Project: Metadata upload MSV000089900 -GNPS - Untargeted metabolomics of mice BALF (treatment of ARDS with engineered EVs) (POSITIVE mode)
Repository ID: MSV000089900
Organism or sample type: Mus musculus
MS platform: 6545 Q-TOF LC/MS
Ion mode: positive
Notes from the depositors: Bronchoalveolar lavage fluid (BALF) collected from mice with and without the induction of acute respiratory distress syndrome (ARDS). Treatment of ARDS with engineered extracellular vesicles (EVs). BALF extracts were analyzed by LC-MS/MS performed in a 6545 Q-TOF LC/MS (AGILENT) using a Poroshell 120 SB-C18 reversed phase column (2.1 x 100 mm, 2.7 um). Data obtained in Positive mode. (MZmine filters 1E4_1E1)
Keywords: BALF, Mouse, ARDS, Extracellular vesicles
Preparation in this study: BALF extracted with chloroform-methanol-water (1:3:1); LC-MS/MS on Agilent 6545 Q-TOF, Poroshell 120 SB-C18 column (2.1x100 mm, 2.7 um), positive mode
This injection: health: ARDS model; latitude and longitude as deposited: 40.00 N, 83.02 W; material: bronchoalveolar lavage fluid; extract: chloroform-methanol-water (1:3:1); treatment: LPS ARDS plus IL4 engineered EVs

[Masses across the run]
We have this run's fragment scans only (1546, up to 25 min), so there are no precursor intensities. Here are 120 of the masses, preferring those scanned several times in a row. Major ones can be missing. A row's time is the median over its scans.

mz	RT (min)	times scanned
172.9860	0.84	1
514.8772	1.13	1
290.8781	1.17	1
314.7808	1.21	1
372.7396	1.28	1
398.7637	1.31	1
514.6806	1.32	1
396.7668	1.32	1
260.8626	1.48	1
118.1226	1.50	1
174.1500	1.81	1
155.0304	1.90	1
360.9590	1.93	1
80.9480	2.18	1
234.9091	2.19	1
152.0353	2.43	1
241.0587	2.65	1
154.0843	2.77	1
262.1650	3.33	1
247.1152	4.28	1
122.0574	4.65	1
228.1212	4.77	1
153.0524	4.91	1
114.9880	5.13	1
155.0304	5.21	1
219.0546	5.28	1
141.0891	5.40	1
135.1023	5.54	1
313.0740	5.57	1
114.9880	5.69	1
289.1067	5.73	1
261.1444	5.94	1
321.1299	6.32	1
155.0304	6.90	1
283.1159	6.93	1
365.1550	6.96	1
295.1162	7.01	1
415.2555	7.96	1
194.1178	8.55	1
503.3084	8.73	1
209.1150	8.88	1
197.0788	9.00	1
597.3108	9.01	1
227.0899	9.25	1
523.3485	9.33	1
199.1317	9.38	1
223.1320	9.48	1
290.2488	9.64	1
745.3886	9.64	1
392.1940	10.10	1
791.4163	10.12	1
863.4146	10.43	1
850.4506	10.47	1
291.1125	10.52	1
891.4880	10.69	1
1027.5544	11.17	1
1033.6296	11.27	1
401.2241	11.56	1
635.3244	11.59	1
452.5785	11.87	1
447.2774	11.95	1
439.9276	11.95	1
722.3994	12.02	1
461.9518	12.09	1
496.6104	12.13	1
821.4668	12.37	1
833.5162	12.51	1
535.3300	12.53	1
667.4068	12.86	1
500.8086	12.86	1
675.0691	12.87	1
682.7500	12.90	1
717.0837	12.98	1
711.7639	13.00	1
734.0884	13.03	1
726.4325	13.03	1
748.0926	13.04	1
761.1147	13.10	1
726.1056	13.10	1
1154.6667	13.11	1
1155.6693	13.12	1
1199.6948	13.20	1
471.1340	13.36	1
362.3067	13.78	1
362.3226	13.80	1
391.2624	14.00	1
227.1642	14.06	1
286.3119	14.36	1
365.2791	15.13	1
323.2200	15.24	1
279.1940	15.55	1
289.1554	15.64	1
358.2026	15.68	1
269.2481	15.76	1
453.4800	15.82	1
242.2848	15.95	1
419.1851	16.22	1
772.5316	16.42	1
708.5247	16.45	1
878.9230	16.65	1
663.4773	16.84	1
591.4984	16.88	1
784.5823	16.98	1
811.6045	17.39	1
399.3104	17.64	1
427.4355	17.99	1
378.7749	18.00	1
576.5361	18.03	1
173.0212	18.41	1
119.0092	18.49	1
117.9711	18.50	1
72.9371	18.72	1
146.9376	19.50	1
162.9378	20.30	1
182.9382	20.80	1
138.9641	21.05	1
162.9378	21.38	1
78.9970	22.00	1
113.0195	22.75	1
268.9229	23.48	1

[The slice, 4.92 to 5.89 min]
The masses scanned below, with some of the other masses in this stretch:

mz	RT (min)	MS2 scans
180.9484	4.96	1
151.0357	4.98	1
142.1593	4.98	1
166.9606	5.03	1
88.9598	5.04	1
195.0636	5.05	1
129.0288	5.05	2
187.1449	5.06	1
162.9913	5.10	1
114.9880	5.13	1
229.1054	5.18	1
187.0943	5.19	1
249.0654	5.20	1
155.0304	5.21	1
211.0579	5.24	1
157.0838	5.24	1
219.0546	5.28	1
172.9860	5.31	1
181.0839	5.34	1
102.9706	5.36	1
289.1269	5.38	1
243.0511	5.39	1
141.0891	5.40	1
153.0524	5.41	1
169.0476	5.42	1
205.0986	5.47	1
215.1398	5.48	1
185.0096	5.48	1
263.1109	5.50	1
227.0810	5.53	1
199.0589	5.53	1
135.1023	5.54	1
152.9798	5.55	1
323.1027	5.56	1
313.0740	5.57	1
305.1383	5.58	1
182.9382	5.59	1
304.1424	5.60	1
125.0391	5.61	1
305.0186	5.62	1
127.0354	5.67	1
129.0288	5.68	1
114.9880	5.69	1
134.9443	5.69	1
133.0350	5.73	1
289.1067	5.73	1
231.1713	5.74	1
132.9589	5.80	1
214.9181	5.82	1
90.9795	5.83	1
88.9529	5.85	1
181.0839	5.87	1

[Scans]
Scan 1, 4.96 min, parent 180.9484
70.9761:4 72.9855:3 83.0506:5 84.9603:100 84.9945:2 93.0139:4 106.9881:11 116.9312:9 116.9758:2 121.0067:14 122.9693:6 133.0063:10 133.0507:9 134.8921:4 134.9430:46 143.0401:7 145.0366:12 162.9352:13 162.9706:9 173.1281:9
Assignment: Reads as inorganic or metal-containing ion. Estimated probability 0.80.

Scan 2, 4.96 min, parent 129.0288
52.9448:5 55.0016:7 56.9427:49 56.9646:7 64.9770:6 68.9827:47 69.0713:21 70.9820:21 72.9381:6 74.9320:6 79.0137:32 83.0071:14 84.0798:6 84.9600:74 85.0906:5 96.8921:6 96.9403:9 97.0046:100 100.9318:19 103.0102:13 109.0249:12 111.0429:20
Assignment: Reads as inorganic or metal-containing ion. This scan alone may not settle the call. Estimated probability 0.78.

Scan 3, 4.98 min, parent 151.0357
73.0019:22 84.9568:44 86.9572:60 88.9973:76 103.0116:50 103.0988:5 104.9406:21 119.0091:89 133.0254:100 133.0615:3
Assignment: Mass differences fit H2O to 133.0254, CH4O to 119.0091.

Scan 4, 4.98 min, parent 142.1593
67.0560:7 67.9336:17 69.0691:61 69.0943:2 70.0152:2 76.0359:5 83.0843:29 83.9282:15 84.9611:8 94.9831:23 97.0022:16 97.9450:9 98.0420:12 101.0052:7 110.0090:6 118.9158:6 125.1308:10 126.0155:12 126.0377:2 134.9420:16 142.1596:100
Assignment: Ion formula C9H20N+; adduct and structure open.

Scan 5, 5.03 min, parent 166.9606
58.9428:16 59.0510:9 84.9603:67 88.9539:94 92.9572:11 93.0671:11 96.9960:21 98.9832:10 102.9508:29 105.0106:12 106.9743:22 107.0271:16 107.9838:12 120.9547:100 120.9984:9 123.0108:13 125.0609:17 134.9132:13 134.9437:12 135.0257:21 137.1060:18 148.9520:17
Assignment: Reads as inorganic or metal-containing ion. This scan alone may not settle the call. Estimated probability 0.76.

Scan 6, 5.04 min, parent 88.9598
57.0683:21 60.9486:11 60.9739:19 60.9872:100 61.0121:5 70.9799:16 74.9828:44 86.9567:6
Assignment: Reads as inorganic or metal-containing ion. Estimated probability 0.80.

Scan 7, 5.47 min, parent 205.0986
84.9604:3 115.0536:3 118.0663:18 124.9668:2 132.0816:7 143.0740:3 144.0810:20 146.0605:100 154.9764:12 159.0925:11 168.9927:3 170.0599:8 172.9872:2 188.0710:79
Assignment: Level 2: Tryptophan | C11H12N2O2 | [M+H]+ | NC(Cc1c[nH]c2ccccc12)C(=O)O The isomer O=C(O)CNCc1c[nH]c2ccccc12 fits about as well. Compound class: Organoheterocyclic compounds / Indoles and derivatives.
Peak assignments: m/z 188.0710 C11H10NO2+ loss of NH3; m/z 170.0599 C11H8NO+ loss of H2O + NH3; m/z 159.0925 C10H11N2+ loss of CH2O2; m/z 146.0605 C9H8NO+ loss of C2H5NO; m/z 144.0810 C10H10N+ loss of CH3NO2; m/z 132.0816 C9H10N+ loss of C2H3NO2; m/z 118.0663 C8H8N+ loss of C3H5NO2; m/z 115.0536 C9H7+ loss of C2H6N2O2

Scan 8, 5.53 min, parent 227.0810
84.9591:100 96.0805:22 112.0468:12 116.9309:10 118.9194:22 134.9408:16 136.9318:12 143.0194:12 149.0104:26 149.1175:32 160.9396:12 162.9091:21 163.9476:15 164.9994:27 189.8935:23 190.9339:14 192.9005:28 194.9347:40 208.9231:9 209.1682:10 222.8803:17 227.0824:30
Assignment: Comes out with scan 7, and the two masses fit one molecule, C11H12N2O2, as [M+H]+ there and [M+Na]+ here. That would make the ion C11H12N2NaO2+.

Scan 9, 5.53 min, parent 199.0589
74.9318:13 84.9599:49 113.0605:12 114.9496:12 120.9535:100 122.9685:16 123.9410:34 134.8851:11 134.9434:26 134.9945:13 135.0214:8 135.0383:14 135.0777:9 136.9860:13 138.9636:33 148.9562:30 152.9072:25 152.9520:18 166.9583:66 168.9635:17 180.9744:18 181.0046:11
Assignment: Unassigned.

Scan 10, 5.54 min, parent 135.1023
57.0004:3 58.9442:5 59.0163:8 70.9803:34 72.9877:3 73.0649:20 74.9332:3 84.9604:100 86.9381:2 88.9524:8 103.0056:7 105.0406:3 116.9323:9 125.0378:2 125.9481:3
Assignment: Best ion formula, uncertain: C6H15O3+. Much of the strong signal is not assigned to this ion.

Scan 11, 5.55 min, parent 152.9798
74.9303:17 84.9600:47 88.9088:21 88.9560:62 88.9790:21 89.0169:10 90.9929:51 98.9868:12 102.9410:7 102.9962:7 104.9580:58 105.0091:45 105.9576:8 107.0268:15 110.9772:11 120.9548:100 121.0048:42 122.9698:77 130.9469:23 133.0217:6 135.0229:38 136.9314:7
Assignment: Reads as inorganic or metal-containing ion. Estimated probability 0.80.

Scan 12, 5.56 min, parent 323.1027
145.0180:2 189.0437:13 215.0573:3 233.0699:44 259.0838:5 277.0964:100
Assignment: Reads as metal adduct ion. Estimated probability 0.70.

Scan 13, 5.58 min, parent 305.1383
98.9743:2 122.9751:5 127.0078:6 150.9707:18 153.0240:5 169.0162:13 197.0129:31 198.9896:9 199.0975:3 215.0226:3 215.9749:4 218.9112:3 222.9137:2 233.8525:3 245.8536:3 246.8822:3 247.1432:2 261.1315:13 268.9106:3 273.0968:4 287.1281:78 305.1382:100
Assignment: Best ion formula, uncertain: C17H21O5+.

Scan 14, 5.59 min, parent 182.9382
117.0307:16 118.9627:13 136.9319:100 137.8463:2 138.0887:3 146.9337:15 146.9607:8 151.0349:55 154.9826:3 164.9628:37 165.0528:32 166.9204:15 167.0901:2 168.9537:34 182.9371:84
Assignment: Best ion formula, uncertain: C5H2ClNaO2P+.

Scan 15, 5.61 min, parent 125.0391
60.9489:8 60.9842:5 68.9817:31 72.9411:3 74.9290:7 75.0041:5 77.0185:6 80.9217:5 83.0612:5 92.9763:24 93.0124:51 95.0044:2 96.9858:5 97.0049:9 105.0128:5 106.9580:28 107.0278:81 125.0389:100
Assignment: Probably not a sample metabolite as such: aluminium adduct ion, AlC2H10O4+. Estimated probability 0.79.

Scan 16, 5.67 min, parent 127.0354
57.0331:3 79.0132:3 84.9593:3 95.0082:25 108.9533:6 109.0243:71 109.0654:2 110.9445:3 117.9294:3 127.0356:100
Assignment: Mass differences fit H2O to 109.0243, CH4O to 95.0082.

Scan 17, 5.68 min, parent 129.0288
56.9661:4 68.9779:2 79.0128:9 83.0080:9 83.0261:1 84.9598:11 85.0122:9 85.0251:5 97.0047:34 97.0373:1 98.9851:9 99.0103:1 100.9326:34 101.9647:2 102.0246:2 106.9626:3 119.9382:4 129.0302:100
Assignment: Reads as inorganic or metal-containing ion. This scan alone may not settle the call. Estimated probability 0.76.

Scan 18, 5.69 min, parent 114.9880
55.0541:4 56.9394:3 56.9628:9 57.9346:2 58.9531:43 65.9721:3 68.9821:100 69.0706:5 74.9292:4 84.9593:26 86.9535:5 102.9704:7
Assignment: Reads as inorganic or metal-containing ion. Estimated probability 0.80.

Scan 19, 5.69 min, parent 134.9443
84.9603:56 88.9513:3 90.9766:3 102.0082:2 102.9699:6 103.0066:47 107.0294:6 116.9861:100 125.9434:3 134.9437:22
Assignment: Reads as inorganic or metal-containing ion. Estimated probability 0.80.

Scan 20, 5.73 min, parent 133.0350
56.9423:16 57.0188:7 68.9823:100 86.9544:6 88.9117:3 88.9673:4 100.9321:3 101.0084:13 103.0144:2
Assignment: Probably not a sample metabolite as such: magnesium adduct ion, MgC3H9O4+. Estimated probability 0.74.

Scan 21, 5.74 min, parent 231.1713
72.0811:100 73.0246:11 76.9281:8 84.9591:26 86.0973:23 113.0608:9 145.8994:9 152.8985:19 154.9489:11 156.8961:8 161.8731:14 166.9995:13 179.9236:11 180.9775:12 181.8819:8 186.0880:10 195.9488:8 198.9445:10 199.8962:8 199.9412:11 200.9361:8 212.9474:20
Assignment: C11H23N2O3+; most likely C11H22N2O3 as [M+H]+. No structure assigned. Much of the strong signal is not assigned to this ion.

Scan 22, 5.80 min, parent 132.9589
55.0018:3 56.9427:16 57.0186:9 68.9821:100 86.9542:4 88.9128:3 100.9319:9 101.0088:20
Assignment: Reads as inorganic or metal-containing ion. Estimated probability 0.80.

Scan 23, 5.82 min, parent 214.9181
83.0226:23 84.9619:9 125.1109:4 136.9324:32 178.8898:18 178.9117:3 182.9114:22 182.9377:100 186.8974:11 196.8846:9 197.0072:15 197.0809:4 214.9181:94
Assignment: Reads as inorganic or metal-containing ion. This scan alone may not settle the call. Estimated probability 0.77.

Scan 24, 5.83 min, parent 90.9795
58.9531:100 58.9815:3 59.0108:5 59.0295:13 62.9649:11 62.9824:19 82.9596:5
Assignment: Reads as inorganic or metal-containing ion. Estimated probability 0.80.

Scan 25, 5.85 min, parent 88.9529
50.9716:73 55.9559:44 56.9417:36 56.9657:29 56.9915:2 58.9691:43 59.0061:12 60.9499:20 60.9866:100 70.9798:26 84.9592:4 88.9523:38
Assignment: Reads as inorganic or metal-containing ion. Estimated probability 0.80.

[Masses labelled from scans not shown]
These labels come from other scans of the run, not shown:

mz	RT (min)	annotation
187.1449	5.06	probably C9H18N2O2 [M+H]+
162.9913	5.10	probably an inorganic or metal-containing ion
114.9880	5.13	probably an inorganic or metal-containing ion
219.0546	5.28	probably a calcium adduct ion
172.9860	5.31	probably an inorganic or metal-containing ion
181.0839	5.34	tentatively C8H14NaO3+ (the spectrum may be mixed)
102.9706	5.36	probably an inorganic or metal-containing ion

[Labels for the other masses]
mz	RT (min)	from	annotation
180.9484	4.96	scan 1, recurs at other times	probably an inorganic or metal-containing ion (perhaps background, or a peak's tail)
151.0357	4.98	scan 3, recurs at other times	unknown (perhaps background, or a peak's tail)
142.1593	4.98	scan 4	probably C9H20N+
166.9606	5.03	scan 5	probably an inorganic or metal-containing ion
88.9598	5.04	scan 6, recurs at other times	probably an inorganic or metal-containing ion (perhaps background, or a peak's tail)
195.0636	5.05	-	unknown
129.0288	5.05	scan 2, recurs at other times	probably an inorganic or metal-containing ion (perhaps background, or a peak's tail)
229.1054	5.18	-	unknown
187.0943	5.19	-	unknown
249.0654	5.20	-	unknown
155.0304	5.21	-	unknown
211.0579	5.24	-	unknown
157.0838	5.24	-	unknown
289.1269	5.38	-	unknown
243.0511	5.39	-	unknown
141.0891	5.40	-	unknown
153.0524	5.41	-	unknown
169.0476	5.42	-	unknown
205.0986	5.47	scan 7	putatively Tryptophan or an isomer, C11H12N2O2 [M+H]+
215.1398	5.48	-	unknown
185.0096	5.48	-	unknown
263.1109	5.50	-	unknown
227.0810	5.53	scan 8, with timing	probably [M+Na]+ of the molecule that gives 205.0986 (putatively Tryptophan or an isomer)
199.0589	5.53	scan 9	unknown
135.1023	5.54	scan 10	tentatively C6H15O3+ (the spectrum may be mixed)
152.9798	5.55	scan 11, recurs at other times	probably an inorganic or metal-containing ion (perhaps background, or a peak's tail)
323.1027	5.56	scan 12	probably a metal adduct ion
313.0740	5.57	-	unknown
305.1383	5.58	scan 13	tentatively C17H21O5+
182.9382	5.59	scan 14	tentatively C5H2ClNaO2P+
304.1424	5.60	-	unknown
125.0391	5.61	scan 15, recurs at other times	probably an aluminium adduct ion (perhaps background, or a peak's tail)
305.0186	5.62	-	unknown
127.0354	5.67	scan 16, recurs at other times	unknown (perhaps background, or a peak's tail)
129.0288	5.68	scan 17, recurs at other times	probably an inorganic or metal-containing ion (perhaps background, or a peak's tail)
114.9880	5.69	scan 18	probably an inorganic or metal-containing ion
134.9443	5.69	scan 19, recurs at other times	probably an inorganic or metal-containing ion (perhaps background, or a peak's tail)
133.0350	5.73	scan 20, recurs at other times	probably a magnesium adduct ion (perhaps background, or a peak's tail)
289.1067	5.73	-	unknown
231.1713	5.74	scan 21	probably C11H22N2O3 [M+H]+ (the spectrum may be mixed)
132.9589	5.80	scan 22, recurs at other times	probably an inorganic or metal-containing ion (perhaps background, or a peak's tail)
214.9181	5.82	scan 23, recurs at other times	probably an inorganic or metal-containing ion (perhaps background, or a peak's tail)
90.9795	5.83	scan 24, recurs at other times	probably an inorganic or metal-containing ion (perhaps background, or a peak's tail)
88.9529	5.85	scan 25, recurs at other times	probably an inorganic or metal-containing ion (perhaps background, or a peak's tail)
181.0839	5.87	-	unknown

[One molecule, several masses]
- At 5.47 min, 2 masses probably come from one molecule, putatively Tryptophan or an isomer (C11H12N2O2): 205.0986 [M+H]+ and 227.0810 [M+Na]+.